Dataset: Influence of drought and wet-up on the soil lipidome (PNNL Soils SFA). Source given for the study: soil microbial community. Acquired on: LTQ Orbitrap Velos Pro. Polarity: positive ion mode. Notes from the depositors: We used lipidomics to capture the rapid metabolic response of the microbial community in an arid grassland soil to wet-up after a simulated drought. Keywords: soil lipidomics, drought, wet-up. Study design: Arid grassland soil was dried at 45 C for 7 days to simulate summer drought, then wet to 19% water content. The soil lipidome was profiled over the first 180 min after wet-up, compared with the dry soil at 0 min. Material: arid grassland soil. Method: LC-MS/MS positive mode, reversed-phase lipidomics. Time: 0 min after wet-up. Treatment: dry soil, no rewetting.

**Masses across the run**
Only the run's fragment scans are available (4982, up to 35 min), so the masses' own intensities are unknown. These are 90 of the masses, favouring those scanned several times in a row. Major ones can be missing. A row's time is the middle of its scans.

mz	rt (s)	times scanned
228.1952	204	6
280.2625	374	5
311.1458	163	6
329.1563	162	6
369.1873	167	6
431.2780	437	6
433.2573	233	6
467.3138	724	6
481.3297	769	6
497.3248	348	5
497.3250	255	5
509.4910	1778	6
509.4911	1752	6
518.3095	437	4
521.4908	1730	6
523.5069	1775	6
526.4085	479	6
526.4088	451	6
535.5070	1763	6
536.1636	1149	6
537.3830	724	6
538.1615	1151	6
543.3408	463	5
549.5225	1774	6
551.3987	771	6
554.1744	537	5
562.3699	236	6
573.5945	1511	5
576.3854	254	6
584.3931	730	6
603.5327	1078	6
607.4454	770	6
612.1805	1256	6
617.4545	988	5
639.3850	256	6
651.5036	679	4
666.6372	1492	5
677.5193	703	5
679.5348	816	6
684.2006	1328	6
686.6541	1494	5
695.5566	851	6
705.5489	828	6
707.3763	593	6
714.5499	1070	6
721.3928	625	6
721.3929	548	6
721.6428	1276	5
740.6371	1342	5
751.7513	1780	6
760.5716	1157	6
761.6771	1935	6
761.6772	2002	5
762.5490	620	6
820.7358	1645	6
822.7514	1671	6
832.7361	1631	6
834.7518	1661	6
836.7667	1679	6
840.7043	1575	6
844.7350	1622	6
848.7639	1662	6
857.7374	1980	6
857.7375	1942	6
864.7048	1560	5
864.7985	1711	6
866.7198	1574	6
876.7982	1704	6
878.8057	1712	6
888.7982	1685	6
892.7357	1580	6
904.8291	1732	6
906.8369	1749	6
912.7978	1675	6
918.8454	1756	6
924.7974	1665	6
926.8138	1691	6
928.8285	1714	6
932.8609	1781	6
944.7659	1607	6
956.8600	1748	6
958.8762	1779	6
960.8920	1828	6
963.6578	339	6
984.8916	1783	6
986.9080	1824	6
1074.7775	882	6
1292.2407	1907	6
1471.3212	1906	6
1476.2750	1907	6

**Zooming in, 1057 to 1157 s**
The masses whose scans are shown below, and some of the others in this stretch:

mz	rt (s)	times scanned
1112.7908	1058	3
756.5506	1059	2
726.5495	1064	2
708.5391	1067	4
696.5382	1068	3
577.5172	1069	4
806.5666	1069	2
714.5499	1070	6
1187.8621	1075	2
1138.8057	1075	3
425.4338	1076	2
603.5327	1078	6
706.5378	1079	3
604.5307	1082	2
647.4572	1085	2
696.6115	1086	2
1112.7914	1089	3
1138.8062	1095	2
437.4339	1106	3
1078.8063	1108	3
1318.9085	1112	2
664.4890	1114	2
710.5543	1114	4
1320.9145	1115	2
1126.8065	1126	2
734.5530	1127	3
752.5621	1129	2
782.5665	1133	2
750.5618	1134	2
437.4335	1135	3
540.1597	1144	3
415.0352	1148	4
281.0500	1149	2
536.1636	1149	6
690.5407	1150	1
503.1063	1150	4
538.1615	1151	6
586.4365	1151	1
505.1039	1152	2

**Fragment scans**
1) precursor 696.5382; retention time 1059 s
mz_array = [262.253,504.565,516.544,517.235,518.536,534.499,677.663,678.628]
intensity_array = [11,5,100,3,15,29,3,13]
Best ion formula, uncertain: C40H74NO8+.

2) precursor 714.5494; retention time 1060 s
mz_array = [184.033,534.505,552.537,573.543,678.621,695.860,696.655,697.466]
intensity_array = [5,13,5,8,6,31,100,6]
Best ion formula, uncertain: C40H76NO9+. Another ion of the same compound would help confirm this. Some main peaks are unassigned, so the spectrum may be mixed.

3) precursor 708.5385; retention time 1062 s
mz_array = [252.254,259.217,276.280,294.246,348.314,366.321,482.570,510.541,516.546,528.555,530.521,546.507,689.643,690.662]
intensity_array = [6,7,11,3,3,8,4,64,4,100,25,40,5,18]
Composition C41H74NO8+; not identified further. A better scan would help confirm this.

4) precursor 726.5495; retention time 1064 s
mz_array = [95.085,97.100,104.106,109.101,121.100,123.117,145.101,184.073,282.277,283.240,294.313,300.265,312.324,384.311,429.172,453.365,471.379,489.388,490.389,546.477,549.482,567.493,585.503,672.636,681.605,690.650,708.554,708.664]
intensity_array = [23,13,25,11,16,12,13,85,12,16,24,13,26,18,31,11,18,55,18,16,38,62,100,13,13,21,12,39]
Small ions: 145.101 C11H13+, 123.117 C9H15+, 121.100 C9H13+, 109.101 C8H13+, 104.106 C5H14NO+, 97.100 C7H13+, 95.085 C7H11+. Commonly read as 104.106 (choline), though other structures fit.

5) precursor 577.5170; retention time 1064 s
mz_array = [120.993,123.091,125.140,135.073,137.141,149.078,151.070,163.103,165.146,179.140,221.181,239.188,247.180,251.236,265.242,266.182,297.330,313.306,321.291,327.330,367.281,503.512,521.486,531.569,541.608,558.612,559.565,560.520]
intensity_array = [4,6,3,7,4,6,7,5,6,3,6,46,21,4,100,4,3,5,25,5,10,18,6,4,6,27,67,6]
Composition C37H69O4+; not identified further. A better scan would help confirm this.

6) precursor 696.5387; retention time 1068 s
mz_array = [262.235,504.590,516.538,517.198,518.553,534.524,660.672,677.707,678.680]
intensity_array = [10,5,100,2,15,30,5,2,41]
Best ion formula, uncertain: C40H74NO8+. A better scan would help confirm this.

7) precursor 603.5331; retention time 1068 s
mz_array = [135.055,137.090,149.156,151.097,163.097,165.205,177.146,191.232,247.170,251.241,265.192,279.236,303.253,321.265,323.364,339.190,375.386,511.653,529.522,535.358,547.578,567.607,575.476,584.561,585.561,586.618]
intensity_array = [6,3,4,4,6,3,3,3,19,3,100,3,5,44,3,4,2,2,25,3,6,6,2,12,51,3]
Composition C39H71O4+; not identified further. A better scan would help confirm this.

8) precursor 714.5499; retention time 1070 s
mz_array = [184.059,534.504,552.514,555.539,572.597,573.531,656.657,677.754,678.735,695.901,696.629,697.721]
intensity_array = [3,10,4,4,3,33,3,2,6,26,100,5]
Best ion formula, uncertain: C40H76NO9+. A better scan would help confirm this. Some main peaks are unassigned, so the spectrum may be mixed.

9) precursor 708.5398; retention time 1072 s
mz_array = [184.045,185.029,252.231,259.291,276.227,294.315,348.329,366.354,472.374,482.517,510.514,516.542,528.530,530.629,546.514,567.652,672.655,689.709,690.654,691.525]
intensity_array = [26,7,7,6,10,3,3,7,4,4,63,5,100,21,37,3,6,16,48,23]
Best ion formula, uncertain: C41H74NO8+. A better scan would help confirm this.

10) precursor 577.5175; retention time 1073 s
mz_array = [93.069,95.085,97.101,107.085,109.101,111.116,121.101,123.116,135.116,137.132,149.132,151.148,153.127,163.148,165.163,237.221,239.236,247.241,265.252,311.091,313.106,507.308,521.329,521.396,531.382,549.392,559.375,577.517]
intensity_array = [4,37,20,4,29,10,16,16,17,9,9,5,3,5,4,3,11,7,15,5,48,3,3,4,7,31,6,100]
Composition C37H69O4+; not identified further.
Peak formulas, by exact mass: 577.517: C37H69O4+ precursor | 265.252: C18H33O+ | 247.241: C18H31+ | 239.236: C16H31O+ | 237.221: C16H29O+ | 165.163: C12H21+ | 163.148: C12H19+ | 153.127: C10H17O+ | 151.148: C11H19+ | 149.132: C11H17+ | 137.132: C10H17+ | 135.116: C10H15+ | 123.116: C9H15+ | 121.101: C9H13+ | 111.116: C8H15+ | 109.101: C8H13+ | 107.085: C8H11+ | 97.101: C7H13+ | 95.085: C7H11+ | 93.069: C7H9+

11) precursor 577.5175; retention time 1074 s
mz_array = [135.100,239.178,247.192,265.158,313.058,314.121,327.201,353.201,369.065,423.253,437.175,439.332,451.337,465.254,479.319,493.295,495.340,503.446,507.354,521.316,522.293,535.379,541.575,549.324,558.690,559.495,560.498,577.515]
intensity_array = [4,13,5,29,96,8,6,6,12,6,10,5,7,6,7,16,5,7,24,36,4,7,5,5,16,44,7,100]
Composition C37H69O4+; not identified further. A better scan would help confirm this. Some main peaks are unassigned, so the spectrum may be mixed.

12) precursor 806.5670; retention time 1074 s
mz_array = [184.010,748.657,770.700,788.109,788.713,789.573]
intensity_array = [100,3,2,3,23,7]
Best ion formula, uncertain: C46H81NO8P+. A better scan would help confirm this.

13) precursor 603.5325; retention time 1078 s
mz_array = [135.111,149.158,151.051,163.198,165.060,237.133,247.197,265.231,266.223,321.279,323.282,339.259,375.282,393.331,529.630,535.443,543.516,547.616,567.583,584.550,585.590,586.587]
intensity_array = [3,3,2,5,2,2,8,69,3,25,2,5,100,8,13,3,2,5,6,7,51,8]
Best ion formula, uncertain: C39H71O4+. Some main peaks are unassigned, so the spectrum may be mixed.

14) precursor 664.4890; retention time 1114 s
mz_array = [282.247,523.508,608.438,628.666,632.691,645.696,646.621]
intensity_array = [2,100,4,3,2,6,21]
Composition C35H71NO8P+; not identified further. A better scan would help confirm this.
Peak formulas, by exact mass: 523.508: C34H67O3+

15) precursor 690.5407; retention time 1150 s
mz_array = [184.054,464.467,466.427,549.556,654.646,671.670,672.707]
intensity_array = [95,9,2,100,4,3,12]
Best ion formula, uncertain: C38H77NO7P+. A better scan would help confirm this.

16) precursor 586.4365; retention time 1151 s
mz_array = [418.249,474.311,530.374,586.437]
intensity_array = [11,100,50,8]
Precursor loses C4H8 to 530.374. Candidate ion formulas, none certain: C36H61NO3P+ 0.13.

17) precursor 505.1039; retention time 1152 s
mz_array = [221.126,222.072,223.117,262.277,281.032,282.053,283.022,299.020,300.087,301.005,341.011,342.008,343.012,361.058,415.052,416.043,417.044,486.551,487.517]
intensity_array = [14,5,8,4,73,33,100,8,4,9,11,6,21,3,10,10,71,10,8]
Likely siloxane background ion. A better scan would help confirm this.

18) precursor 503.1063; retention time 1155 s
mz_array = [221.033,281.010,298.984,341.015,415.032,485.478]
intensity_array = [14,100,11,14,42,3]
Likely siloxane background ion. A better scan would help confirm this.

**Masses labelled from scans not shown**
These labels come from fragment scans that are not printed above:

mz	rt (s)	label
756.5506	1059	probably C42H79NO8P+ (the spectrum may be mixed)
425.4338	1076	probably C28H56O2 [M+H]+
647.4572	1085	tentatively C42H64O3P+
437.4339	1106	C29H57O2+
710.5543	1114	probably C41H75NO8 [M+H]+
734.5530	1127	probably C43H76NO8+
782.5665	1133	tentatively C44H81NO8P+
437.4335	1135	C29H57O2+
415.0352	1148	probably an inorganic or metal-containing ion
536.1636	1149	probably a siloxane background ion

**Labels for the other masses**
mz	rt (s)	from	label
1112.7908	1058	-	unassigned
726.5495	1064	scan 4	unassigned
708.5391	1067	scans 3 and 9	probably C41H74NO8+
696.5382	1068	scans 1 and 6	tentatively C40H74NO8+
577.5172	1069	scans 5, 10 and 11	probably C37H69O4+
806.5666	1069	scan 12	tentatively C46H81NO8P+
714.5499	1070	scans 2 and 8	tentatively C40H76NO9+ (the spectrum may be mixed)
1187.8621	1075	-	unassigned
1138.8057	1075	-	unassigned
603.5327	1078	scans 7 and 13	probably C39H71O4+
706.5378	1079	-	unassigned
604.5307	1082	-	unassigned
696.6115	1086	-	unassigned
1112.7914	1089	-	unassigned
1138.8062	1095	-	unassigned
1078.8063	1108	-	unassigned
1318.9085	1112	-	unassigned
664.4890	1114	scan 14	probably C35H71NO8P+
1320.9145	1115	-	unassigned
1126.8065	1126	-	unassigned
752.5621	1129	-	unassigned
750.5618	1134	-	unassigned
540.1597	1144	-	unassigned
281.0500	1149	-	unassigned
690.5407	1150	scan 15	tentatively C38H77NO7P+
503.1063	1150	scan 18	probably a siloxane background ion
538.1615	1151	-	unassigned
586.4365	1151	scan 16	unassigned
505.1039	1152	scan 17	probably a siloxane background ion